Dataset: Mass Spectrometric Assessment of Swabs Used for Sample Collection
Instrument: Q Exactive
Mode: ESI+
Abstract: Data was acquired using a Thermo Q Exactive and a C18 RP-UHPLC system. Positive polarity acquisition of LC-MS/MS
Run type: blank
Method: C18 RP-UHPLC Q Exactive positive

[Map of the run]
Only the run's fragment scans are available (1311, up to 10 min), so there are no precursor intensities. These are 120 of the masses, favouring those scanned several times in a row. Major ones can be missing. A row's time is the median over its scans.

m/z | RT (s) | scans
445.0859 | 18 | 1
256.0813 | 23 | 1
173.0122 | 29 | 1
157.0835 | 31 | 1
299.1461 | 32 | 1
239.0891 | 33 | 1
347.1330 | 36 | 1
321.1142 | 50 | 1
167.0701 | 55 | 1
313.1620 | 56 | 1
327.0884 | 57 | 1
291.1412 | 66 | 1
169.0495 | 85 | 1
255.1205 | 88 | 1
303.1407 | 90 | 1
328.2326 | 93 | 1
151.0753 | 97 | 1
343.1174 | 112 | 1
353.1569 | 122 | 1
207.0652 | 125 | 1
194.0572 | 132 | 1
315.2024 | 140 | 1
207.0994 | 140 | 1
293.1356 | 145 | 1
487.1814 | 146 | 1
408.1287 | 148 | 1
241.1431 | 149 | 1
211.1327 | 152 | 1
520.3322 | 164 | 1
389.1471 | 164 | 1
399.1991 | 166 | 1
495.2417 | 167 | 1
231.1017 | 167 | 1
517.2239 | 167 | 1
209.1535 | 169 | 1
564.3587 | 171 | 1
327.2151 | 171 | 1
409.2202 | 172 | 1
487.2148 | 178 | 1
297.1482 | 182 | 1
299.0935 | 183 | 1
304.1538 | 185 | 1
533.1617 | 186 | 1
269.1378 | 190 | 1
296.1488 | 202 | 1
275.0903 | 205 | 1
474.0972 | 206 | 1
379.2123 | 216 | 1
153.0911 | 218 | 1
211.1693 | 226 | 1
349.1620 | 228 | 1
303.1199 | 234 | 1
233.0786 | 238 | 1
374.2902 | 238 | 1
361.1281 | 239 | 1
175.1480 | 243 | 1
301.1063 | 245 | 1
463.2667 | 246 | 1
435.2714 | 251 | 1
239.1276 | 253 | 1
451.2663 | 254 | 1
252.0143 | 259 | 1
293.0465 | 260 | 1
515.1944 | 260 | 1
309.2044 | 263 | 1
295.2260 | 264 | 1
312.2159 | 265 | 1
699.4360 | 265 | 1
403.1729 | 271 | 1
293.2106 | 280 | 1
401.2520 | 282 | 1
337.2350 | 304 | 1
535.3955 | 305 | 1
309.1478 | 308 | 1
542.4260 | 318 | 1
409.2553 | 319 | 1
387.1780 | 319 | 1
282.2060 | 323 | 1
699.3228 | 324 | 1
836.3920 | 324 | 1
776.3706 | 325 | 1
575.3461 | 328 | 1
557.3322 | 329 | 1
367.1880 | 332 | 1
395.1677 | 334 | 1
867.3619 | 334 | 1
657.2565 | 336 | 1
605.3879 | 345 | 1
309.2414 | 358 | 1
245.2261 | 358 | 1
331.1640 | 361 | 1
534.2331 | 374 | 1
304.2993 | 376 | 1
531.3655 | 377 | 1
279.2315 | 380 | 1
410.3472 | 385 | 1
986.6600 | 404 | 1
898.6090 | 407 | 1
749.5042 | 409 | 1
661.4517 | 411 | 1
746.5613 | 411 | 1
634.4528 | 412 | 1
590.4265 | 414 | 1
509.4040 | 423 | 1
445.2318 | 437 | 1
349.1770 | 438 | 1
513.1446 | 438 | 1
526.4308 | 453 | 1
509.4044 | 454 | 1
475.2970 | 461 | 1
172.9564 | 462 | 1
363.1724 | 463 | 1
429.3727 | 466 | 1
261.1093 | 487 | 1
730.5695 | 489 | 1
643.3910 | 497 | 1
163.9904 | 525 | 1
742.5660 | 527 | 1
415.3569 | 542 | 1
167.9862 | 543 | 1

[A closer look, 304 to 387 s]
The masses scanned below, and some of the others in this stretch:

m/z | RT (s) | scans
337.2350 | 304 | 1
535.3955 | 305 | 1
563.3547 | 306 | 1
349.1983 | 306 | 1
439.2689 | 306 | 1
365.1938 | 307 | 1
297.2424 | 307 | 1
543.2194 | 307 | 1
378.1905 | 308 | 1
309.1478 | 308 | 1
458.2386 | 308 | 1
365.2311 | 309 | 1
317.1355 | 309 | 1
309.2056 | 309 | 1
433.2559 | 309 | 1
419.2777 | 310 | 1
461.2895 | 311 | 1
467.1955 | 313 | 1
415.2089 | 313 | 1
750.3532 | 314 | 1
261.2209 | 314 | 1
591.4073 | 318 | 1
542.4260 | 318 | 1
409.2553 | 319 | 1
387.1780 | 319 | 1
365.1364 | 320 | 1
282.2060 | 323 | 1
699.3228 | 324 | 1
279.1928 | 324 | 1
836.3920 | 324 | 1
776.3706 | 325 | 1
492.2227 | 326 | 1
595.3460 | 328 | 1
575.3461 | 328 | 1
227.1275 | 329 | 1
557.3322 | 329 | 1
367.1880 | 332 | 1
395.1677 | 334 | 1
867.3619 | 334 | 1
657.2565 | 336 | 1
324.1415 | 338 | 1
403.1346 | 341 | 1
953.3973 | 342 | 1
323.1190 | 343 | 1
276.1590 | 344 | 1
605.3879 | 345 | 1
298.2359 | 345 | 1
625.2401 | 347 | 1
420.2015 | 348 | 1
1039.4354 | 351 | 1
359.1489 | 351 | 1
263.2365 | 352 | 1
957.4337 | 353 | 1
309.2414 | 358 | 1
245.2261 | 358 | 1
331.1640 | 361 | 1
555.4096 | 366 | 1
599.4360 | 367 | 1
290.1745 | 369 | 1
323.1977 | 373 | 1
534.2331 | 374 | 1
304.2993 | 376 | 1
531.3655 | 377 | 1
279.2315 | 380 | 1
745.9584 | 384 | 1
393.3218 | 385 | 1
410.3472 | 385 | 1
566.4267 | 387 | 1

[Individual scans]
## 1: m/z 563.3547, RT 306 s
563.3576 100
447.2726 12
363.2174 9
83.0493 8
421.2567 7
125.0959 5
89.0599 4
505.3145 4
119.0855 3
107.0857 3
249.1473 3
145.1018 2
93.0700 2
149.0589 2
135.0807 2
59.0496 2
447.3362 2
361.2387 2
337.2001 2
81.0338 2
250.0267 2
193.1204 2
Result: Best ion formula, uncertain: C30H52NaO8+.
Peak assignments:
- m/z 563.3576 C30H52NaO8+ (precursor)
- m/z 447.2726 C24H40NaO6+ (C6H12O2 lost)
- m/z 421.2567 C22H38NaO6+ (C8H14O2 lost)
- m/z 363.2174 C21H31O5+
- m/z 361.2387 C22H33O4+
- m/z 249.1473 C13H22NaO3+
- m/z 193.1204 C10H18NaO2+
- m/z 149.0589 C9H9O2+
- m/z 145.1018 C11H13+
- m/z 135.0807 C9H11O+
- m/z 125.0959 C8H13O+
- m/z 119.0855 C9H11+
- m/z 107.0857 C8H11+
- m/z 93.0700 C7H9+
- m/z 83.0493 C5H7O+
- m/z 81.0338 C5H5O+
- m/z 59.0496 C3H7O+

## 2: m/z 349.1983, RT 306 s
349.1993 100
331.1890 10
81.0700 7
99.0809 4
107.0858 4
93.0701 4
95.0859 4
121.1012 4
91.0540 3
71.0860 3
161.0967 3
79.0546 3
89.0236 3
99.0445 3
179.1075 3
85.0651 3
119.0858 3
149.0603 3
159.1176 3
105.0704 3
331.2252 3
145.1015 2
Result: Best ion formula, uncertain: C18H30NaO5+.
Peak assignments:
- m/z 349.1993 C18H30NaO5+ (precursor)
- m/z 331.1890 C18H28NaO4+ (H2O lost)
- m/z 179.1075 C11H15O2+ (C7H15NaO3 lost)
- m/z 161.0967 C11H13O+
- m/z 159.1176 C12H15+
- m/z 149.0603 C9H9O2+
- m/z 145.1015 C11H13+
- m/z 121.1012 C9H13+
- m/z 119.0858 C9H11+
- m/z 107.0858 C8H11+
- m/z 105.0704 C8H9+
- m/z 99.0809 C6H11O+
- m/z 99.0445 C5H7O2+
- m/z 95.0859 C7H11+
- m/z 93.0701 C7H9+
- m/z 91.0540 C7H7+
- m/z 89.0236 C3H5O3+
- m/z 85.0651 C5H9O+
- m/z 81.0700 C6H9+
- m/z 79.0546 C6H7+
- m/z 71.0860 C5H11+

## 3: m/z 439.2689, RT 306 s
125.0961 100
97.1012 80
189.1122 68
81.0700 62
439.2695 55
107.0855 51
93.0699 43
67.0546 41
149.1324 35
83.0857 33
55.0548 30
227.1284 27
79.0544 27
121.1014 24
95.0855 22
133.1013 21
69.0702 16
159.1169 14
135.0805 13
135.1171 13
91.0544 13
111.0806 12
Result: Best ion formula, uncertain: C24H39O7+.
Peak assignments:
- m/z 439.2695 C24H39O7+ (precursor)
- m/z 227.1284 C12H19O4+
- m/z 189.1122 C9H17O4+
- m/z 159.1169 C12H15+
- m/z 149.1324 C11H17+
- m/z 135.1171 C10H15+
- m/z 135.0805 C9H11O+
- m/z 133.1013 C10H13+
- m/z 125.0961 C8H13O+
- m/z 121.1014 C9H13+
- m/z 111.0806 C7H11O+
- m/z 107.0855 C8H11+
- m/z 97.1012 C7H13+
- m/z 95.0855 C7H11+
- m/z 93.0699 C7H9+
- m/z 91.0544 C7H7+
- m/z 83.0857 C6H11+
- m/z 81.0700 C6H9+
- m/z 79.0544 C6H7+
- m/z 69.0702 C5H9+
- m/z 67.0546 C5H7+
- m/z 55.0548 C4H7+

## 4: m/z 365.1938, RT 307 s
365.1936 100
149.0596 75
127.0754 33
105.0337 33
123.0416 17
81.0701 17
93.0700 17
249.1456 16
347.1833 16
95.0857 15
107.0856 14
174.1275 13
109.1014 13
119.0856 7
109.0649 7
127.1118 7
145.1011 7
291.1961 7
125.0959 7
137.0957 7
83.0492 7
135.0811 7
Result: Best ion formula, uncertain: C18H30NaO6+.
Peak assignments:
- m/z 365.1936 C18H30NaO6+ (precursor)
- m/z 347.1833 C18H28NaO5+ (H2O lost)
- m/z 291.1961 C18H27O3+
- m/z 249.1456 C13H22NaO3+ (C5H8O3 lost)
- m/z 149.0596 C9H9O2+
- m/z 145.1011 C11H13+
- m/z 137.0957 C9H13O+
- m/z 135.0811 C9H11O+
- m/z 127.1118 C8H15O+
- m/z 127.0754 C7H11O2+
- m/z 125.0959 C8H13O+
- m/z 123.0416 C5H8NaO2+
- m/z 119.0856 C9H11+
- m/z 109.1014 C8H13+
- m/z 109.0649 C7H9O+
- m/z 107.0856 C8H11+
- m/z 105.0337 C7H5O+
- m/z 95.0857 C7H11+
- m/z 93.0700 C7H9+
- m/z 83.0492 C5H7O+
- m/z 81.0701 C6H9+

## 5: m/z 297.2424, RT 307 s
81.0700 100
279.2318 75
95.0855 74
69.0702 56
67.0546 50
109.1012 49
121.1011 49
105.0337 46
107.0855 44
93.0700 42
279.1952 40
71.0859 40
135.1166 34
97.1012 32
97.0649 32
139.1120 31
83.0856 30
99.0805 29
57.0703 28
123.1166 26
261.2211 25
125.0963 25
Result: Probably FA 18:2;O, C18H32O3, as [M+H]+.
Peak assignments:
- m/z 279.2318 C18H31O2+ (H2O lost)
- m/z 261.2211 C18H29O+ (2 H2O lost)
- m/z 139.1120 C9H15O+ (C9H18O2 lost)
- m/z 135.1166 C10H15+ (C8H18O3 lost)
- m/z 125.0963 C8H13O+ (C10H20O2 lost)
- m/z 123.1166 C9H15+ (C9H18O3 lost)
- m/z 121.1011 C9H13+ (C9H20O3 lost)
- m/z 109.1012 C8H13+ (C10H20O3 lost)
- m/z 107.0855 C8H11+ (C10H22O3 lost)
- m/z 105.0337 C7H5O+
- m/z 99.0805 C6H11O+ (C12H22O2 lost)
- m/z 97.1012 C7H13+
- m/z 97.0649 C6H9O+
- m/z 95.0855 C7H11+
- m/z 93.0700 C7H9+
- m/z 83.0856 C6H11+
- m/z 81.0700 C6H9+
- m/z 71.0859 C5H11+
- m/z 69.0702 C5H9+
- m/z 67.0546 C5H7+
- m/z 57.0703 C4H9+

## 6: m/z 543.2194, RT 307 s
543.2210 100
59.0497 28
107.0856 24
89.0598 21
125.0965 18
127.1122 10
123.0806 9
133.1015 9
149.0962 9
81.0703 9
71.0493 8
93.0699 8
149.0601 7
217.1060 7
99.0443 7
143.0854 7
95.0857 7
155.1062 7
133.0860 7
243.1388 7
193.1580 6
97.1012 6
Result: Ranked ion formulas (unconfirmed): C22H40O13P+ 0.65; C27H36NaO10+ 0.12. Top candidate: [M+H]+ of C22H39O13P. Assuming C22H40O13P+: peaks explained: 243.1388 C16H19O2+, 193.1580 C13H21O+, 155.1062 C9H15O2+, 149.0962 C10H13O+, 149.0601 C9H9O2+, 143.0854 C11H11+, 133.1015 C10H13+, 133.0860 C6H13O3+, 127.1122 C8H15O+, 125.0965 C8H13O+, 123.0806 C8H11O+, 107.0856 C8H11+, 99.0443 C5H7O2+, 97.1012 C7H13+, 95.0857 C7H11+, 93.0699 C7H9+, 89.0598 C4H9O2+, 81.0703 C6H9+, 71.0493 C4H7O+, 59.0497 C3H7O+.

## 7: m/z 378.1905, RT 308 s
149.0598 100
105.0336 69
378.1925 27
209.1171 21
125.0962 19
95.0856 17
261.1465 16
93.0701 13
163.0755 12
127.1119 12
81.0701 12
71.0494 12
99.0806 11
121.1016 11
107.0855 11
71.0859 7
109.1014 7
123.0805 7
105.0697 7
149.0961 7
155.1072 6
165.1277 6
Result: Ion C20H28NO6+, likely [M+NH4]+ of C20H24O6; structure open.
Peak assignments:
- m/z 378.1925 C20H28NO6+ (precursor)
- m/z 209.1171 C12H17O3+ (C8H11NO3 lost)
- m/z 165.1277 C11H17O+
- m/z 163.0755 C10H11O2+
- m/z 155.1072 C9H15O2+
- m/z 149.0961 C10H13O+
- m/z 149.0598 C9H9O2+
- m/z 127.1119 C8H15O+
- m/z 125.0962 C8H13O+
- m/z 123.0805 C8H11O+
- m/z 121.1016 C9H13+
- m/z 109.1014 C8H13+
- m/z 107.0855 C8H11+
- m/z 105.0697 C8H9+
- m/z 105.0336 C7H5O+
- m/z 99.0806 C6H11O+
- m/z 95.0856 C7H11+
- m/z 93.0701 C7H9+
- m/z 81.0701 C6H9+
- m/z 71.0859 C5H11+
- m/z 71.0494 C4H7O+

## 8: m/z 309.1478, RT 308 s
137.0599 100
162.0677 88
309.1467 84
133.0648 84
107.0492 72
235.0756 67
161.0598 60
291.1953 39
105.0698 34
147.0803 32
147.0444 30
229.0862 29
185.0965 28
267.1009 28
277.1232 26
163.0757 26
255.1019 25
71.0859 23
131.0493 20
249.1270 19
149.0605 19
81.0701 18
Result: Neutral losses: CH4O to 277.1232, C3H6 to 267.1009, C2H4O2 to 249.1270. Ranked ion formulas (unconfirmed): C20H21O3+ 0.89. Assuming C20H21O3+: assigned ions: 277.1232 C19H17O2+, 267.1009 C17H15O3+, 255.1019 C16H15O3+, 249.1270 C18H17O+, 235.0756 C16H11O2+, 229.0862 C14H13O3+, 185.0965 C13H13O+, 163.0757 C10H11O2+, 161.0598 C10H9O2+, 149.0605 C9H9O2+, 147.0803 C10H11O+, 147.0444 C9H7O2+, 137.0599 C8H9O2+, 133.0648 C9H9O+, 131.0493 C9H7O+, 107.0492 C7H7O+, 105.0698 C8H9+, 81.0701 C6H9+, 71.0859 C5H11+.

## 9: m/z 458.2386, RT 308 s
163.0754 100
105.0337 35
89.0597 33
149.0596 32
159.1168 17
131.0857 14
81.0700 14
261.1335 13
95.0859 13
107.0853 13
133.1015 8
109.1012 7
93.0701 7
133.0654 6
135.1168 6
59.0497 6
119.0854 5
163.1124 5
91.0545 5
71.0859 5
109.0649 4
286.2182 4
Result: Ion C22H36NO9+, likely [M+NH4]+ of C22H32O9; structure open.
Peak assignments:
- m/z 261.1335 C12H21O6+ (C10H15NO3 lost)
- m/z 163.1124 C11H15O+
- m/z 163.0754 C10H11O2+
- m/z 159.1168 C12H15+
- m/z 149.0596 C9H9O2+
- m/z 135.1168 C10H15+
- m/z 133.1015 C10H13+
- m/z 133.0654 C9H9O+
- m/z 131.0857 C10H11+
- m/z 119.0854 C9H11+
- m/z 109.1012 C8H13+
- m/z 109.0649 C7H9O+
- m/z 107.0853 C8H11+
- m/z 105.0337 C7H5O+
- m/z 95.0859 C7H11+
- m/z 93.0701 C7H9+
- m/z 91.0545 C7H7+
- m/z 89.0597 C4H9O2+
- m/z 81.0700 C6H9+
- m/z 71.0859 C5H11+
- m/z 59.0497 C3H7O+

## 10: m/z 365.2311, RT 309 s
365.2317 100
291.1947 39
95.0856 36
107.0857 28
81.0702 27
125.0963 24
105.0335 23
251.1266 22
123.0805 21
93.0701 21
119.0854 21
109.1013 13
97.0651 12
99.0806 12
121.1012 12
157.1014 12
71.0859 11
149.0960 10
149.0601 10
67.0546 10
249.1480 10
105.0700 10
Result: Formula only (level 4): ion C21H33O5+; adduct uncertain.
Peak assignments:
- m/z 365.2317 C21H33O5+ (precursor)
- m/z 291.1947 C18H27O3+ (C3H6O2 lost)
- m/z 249.1480 C15H21O3+ (C6H12O2 lost)
- m/z 157.1014 C12H13+
- m/z 149.0960 C10H13O+
- m/z 149.0601 C9H9O2+
- m/z 125.0963 C8H13O+
- m/z 123.0805 C8H11O+
- m/z 121.1012 C9H13+
- m/z 119.0854 C9H11+
- m/z 109.1013 C8H13+
- m/z 107.0857 C8H11+
- m/z 105.0700 C8H9+
- m/z 105.0335 C7H5O+
- m/z 99.0806 C6H11O+
- m/z 97.0651 C6H9O+
- m/z 95.0856 C7H11+
- m/z 93.0701 C7H9+
- m/z 81.0702 C6H9+
- m/z 71.0859 C5H11+
- m/z 67.0546 C5H7+

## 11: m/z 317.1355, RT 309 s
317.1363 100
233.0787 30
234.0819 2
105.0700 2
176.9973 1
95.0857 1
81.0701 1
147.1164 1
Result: Ion C16H22NaO5+, likely [M+Na]+ of C16H22O5; structure open.
Peak assignments:
- m/z 317.1363 C16H22NaO5+ (precursor)
- m/z 233.0787 C11H14NaO4+ (C5H8O lost)
- m/z 105.0700 C8H9+

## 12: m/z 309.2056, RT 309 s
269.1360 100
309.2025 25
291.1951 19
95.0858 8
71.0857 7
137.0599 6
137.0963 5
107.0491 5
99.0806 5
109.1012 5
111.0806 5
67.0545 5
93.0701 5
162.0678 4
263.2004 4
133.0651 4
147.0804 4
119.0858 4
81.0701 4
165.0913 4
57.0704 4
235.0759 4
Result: The ion is C18H29O4+. A better scan would help confirm this. Some main peaks are unassigned, so the spectrum may be mixed.

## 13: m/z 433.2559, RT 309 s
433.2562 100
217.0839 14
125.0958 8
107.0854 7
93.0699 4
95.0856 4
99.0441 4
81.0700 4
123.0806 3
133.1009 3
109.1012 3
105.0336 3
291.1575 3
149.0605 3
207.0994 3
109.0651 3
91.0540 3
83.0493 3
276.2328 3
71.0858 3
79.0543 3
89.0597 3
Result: Best ion formula, uncertain: C23H38NaO6+.
Peak assignments:
- m/z 433.2562 C23H38NaO6+ (precursor)
- m/z 291.1575 C15H24NaO4+ (C8H14O2 lost)
- m/z 217.0839 C11H14NaO3+
- m/z 207.0994 C10H16NaO3+
- m/z 149.0605 C9H9O2+
- m/z 133.1009 C10H13+
- m/z 125.0958 C8H13O+
- m/z 123.0806 C8H11O+
- m/z 109.1012 C8H13+
- m/z 109.0651 C7H9O+
- m/z 107.0854 C8H11+
- m/z 105.0336 C7H5O+
- m/z 99.0441 C5H7O2+
- m/z 95.0856 C7H11+
- m/z 93.0699 C7H9+
- m/z 91.0540 C7H7+
- m/z 83.0493 C5H7O+
- m/z 81.0700 C6H9+
- m/z 79.0543 C6H7+
- m/z 71.0858 C5H11+

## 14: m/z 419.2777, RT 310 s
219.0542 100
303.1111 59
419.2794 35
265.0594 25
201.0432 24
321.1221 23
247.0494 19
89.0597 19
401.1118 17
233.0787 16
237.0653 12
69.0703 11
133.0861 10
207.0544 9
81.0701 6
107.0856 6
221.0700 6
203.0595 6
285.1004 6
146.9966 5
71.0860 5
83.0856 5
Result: Fragments with one fitting formula: 133.0861 C6H13O3+, 107.0856 C8H11+, 89.0597 C4H9O2+, 83.0856 C6H11+, 81.0701 C6H9+, 71.0860 C5H11+, 69.0703 C5H9+. Commonly read as 89.0597 (polyethylene glycol unit), though other structures fit.

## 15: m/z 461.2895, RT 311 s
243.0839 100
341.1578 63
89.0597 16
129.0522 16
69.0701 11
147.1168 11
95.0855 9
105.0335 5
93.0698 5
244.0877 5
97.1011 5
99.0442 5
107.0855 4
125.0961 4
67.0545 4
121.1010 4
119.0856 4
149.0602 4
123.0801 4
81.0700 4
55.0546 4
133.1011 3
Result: Fragments with one fitting formula: 147.1168 C11H15+, 95.0855 C7H11+, 89.0597 C4H9O2+, 69.0701 C5H9+. Commonly read as 89.0597 (polyethylene glycol unit), though other structures fit.

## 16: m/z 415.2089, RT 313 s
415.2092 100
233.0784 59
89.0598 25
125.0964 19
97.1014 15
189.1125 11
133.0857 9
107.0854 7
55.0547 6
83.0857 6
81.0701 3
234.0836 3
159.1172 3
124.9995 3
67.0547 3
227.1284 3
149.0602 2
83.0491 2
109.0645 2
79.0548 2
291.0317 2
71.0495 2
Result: The ion is C22H32NaO6+.
Peak assignments:
- m/z 415.2092 C22H32NaO6+ (precursor)
- m/z 233.0784 C11H14NaO4+ (C11H18O2 lost)
- m/z 227.1284 C12H19O4+ (C10H13NaO2 lost)
- m/z 189.1125 C9H17O4+
- m/z 159.1172 C12H15+
- m/z 149.0602 C9H9O2+
- m/z 125.0964 C8H13O+
- m/z 107.0854 C8H11+
- m/z 97.1014 C7H13+
- m/z 83.0857 C6H11+
- m/z 81.0701 C6H9+
- m/z 67.0547 C5H7+
- m/z 55.0547 C4H7+

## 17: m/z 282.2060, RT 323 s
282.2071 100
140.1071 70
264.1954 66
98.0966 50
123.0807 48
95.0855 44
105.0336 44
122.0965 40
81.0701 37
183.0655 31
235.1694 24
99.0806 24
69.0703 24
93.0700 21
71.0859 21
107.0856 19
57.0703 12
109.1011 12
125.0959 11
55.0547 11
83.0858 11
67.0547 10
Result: The ion is C16H28NO3+.
Peak assignments:
- m/z 282.2071 C16H28NO3+ (precursor)
- m/z 264.1954 C16H26NO2+ (H2O lost)
- m/z 235.1694 C15H23O2+ (CH5NO lost)
- m/z 140.1071 C8H14NO+ (C8H14O2 lost)
- m/z 125.0959 C8H13O+ (C8H15NO2 lost)
- m/z 123.0807 C8H11O+ (C8H17NO2 lost)
- m/z 122.0965 C8H12N+ (C8H16O3 lost)
- m/z 109.1011 C8H13+ (C8H15NO3 lost)
- m/z 107.0856 C8H11+ (C8H17NO3 lost)
- m/z 105.0336 C7H5O+
- m/z 99.0806 C6H11O+ (C10H17NO2 lost)
- m/z 98.0966 C6H12N+ (C10H16O3 lost)
- m/z 95.0855 C7H11+ (C9H17NO3 lost)
- m/z 93.0700 C7H9+ (C9H19NO3 lost)
- m/z 83.0858 C6H11+ (C10H17NO3 lost)
- m/z 81.0701 C6H9+
- m/z 71.0859 C5H11+
- m/z 69.0703 C5H9+
- m/z 67.0547 C5H7+
- m/z 57.0703 C4H9+
- m/z 55.0547 C4H7+

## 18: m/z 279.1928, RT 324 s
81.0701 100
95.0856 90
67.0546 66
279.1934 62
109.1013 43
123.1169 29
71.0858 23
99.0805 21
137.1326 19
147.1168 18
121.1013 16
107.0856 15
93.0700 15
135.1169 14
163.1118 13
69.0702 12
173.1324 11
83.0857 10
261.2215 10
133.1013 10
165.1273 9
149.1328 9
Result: Fragments with one fitting formula: 137.1326 C10H17+, 123.1169 C9H15+, 109.1013 C8H13+, 99.0805 C6H11O+, 95.0856 C7H11+, 83.0857 C6H11+, 81.0701 C6H9+, 71.0858 C5H11+, 69.0702 C5H9+, 67.0546 C5H7+. Ranked ion formulas (unconfirmed): C15H28NaO3+ 0.08.

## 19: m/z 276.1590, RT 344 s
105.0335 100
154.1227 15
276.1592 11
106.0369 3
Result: Ion C16H22NO3+, likely [M+H]+ of C16H21NO3; structure open.
Peak assignments:
- m/z 276.1592 C16H22NO3+ (precursor)
- m/z 154.1227 C9H16NO+ (C7H6O2 lost)
- m/z 105.0335 C7H5O+ (C9H17NO2 lost)

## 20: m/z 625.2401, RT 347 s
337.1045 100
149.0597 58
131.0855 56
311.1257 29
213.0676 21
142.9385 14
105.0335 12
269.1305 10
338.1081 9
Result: Fragments with one fitting formula: 131.0855 C10H11+. Ranked ion formulas (unconfirmed): C32H42KO10+ 0.10.

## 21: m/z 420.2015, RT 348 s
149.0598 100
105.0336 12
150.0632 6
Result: [M+NH4]+ of C22H26O7, probably 2-[2-[2-(2-benzoyloxyethoxy)ethoxy]ethoxy]ethyl benzoate, O=C(OCCOCCOCCOCCOC(=O)c1ccccc1)c1ccccc1.
Candidates for C22H26O7 [M+NH4]+, with the chance of each:
- 2-[2-[2-(2-benzoyloxyethoxy)ethoxy]ethoxy]ethyl benzoate, O=C(OCCOCCOCCOCCOC(=O)c1ccccc1)c1ccccc1 0.77
- something else 0.23
Peak assignments:
- m/z 149.0598 C9H9O2+
- m/z 105.0336 C7H5O+ benzoyl

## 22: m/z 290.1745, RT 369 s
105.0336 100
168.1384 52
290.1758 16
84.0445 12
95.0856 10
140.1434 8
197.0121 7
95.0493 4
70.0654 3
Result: The ion is C17H24NO3+.
Peak assignments:
- m/z 290.1758 C17H24NO3+ (precursor)
- m/z 168.1384 C10H18NO+ (C7H6O2 lost)
- m/z 140.1434 C9H18N+ (C8H6O3 lost)
- m/z 105.0336 C7H5O+ (C10H19NO2 lost)
- m/z 95.0856 C7H11+ (C10H13NO3 lost)
- m/z 84.0445 C4H6NO+

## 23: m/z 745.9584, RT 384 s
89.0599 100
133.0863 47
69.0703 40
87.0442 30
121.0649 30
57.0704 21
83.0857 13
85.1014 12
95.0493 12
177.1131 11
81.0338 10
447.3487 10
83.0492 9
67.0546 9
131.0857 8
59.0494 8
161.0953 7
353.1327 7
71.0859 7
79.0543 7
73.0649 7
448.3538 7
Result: Fragments with one fitting formula: 133.0863 C6H13O3+, 131.0857 C10H11+, 121.0649 C8H9O+, 95.0493 C6H7O+, 89.0599 C4H9O2+, 87.0442 C4H7O2+, 85.1014 C6H13+, 83.0857 C6H11+, 83.0492 C5H7O+, 81.0338 C5H5O+, 79.0543 C6H7+, 73.0649 C4H9O+, 71.0859 C5H11+, 69.0703 C5H9+, 67.0546 C5H7+, 59.0494 C3H7O+, 57.0704 C4H9+. Commonly read as 133.0863 (polyethylene glycol unit), 89.0599 (polyethylene glycol unit), though other structures fit.

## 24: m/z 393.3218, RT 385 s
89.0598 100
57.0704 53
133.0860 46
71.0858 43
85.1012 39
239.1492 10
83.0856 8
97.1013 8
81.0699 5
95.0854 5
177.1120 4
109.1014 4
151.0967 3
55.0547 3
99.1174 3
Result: The ion is C21H45O6+.
Peak assignments:
- m/z 239.1492 C10H23O6+ (C11H22 lost)
- m/z 97.1013 C7H13+
- m/z 95.0854 C7H11+
- m/z 85.1012 C6H13+
- m/z 83.0856 C6H11+
- m/z 81.0699 C6H9+
- m/z 71.0858 C5H11+
- m/z 57.0704 C4H9+

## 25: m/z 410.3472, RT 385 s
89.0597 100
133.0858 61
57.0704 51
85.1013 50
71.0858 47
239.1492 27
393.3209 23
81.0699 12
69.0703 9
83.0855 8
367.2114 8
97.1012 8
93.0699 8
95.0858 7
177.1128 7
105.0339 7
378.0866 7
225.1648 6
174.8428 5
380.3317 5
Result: Tentatively 2-[2-[2-[2-(2-undecoxyethoxy)ethoxy]ethoxy]ethoxy]ethanol, CCCCCCCCCCCOCCOCCOCCOCCOCCO or a related isomer (C21H44O6, [M+NH4]+).
Peak assignments:
- m/z 393.3209 C21H45O6+ (NH3 lost)
- m/z 239.1492 C10H23O6+ (C11H25N lost)
- m/z 105.0339 C7H5O+
- m/z 97.1012 C7H13+
- m/z 95.0858 C7H11+
- m/z 93.0699 C7H9+
- m/z 85.1013 C6H13+
- m/z 83.0855 C6H11+
- m/z 81.0699 C6H9+
- m/z 71.0858 C5H11+
- m/z 69.0703 C5H9+
- m/z 57.0704 C4H9+

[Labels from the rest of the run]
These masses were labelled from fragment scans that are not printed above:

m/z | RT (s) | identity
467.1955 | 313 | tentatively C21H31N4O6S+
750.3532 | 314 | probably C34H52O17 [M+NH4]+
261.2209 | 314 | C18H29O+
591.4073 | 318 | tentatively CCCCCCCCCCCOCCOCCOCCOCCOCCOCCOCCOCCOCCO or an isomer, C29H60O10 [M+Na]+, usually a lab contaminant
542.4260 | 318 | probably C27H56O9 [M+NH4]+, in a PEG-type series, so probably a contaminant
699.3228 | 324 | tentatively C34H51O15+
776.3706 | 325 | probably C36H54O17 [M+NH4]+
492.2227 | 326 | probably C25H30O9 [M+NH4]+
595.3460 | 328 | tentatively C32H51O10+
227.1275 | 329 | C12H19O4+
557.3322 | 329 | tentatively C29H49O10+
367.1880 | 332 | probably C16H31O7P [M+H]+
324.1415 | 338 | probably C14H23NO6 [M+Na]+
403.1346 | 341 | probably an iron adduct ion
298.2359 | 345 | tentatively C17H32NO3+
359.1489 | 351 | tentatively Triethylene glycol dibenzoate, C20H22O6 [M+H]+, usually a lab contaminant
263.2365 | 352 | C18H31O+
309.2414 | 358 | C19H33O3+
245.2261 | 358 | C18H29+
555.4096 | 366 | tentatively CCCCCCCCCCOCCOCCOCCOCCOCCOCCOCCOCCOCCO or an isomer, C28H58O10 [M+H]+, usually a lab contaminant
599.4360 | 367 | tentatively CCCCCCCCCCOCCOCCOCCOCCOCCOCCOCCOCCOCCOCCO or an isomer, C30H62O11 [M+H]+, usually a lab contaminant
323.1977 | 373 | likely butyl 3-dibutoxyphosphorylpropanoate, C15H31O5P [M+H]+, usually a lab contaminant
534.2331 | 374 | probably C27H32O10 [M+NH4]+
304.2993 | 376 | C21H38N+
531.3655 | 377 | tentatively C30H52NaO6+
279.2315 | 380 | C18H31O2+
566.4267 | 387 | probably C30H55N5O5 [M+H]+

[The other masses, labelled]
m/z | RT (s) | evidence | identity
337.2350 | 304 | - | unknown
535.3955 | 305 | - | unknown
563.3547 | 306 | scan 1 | tentatively C30H52NaO8+
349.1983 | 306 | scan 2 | tentatively C18H30NaO5+
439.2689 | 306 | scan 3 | tentatively C24H39O7+
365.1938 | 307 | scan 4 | tentatively C18H30NaO6+
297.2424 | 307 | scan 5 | likely FA 18:2;O, C18H32O3 [M+H]+
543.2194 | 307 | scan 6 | unknown
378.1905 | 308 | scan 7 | probably C20H24O6 [M+NH4]+
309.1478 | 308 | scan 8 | unknown
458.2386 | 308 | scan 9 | probably C22H32O9 [M+NH4]+
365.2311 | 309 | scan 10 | C21H33O5+
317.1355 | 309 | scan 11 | probably C16H22O5 [M+Na]+
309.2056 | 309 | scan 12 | probably C18H29O4+ (the spectrum may be mixed)
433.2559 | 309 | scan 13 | tentatively C23H38NaO6+
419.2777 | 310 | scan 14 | unknown
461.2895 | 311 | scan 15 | unknown
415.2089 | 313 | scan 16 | C22H32NaO6+
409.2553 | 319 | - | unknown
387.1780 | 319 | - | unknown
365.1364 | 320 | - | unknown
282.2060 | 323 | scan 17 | C16H28NO3+
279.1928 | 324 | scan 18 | unknown
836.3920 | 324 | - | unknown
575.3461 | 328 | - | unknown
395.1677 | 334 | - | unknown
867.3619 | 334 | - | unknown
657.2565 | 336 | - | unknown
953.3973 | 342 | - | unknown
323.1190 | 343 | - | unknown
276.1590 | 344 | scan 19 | probably C16H21NO3 [M+H]+
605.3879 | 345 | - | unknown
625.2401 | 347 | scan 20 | unknown
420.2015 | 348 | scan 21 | likely 2-[2-[2-(2-benzoyloxyethoxy)ethoxy]ethoxy]ethyl benzoate, C22H26O7 [M+NH4]+, usually a lab contaminant
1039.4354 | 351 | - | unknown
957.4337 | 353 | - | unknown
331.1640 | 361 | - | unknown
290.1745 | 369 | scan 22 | C17H24NO3+
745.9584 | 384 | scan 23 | unknown
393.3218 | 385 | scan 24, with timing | probably [M+H]+ of the molecule that gives 410.3472 (C21H44O6), usually a lab contaminant
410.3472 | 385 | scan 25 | tentatively 2-[2-[2-[2-(2-undecoxyethoxy)ethoxy]ethoxy]ethoxy]ethanol or an isomer, C21H44O6 [M+NH4]+, usually a lab contaminant

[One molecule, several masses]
- At 385 s, 2 masses probably come from one molecule, tentatively 2-[2-[2-[2-(2-undecoxyethoxy)ethoxy]ethoxy]ethoxy]ethanol or an isomer (C21H44O6), usually a lab contaminant: 410.3472 [M+NH4]+ and 393.3218 [M+H]+.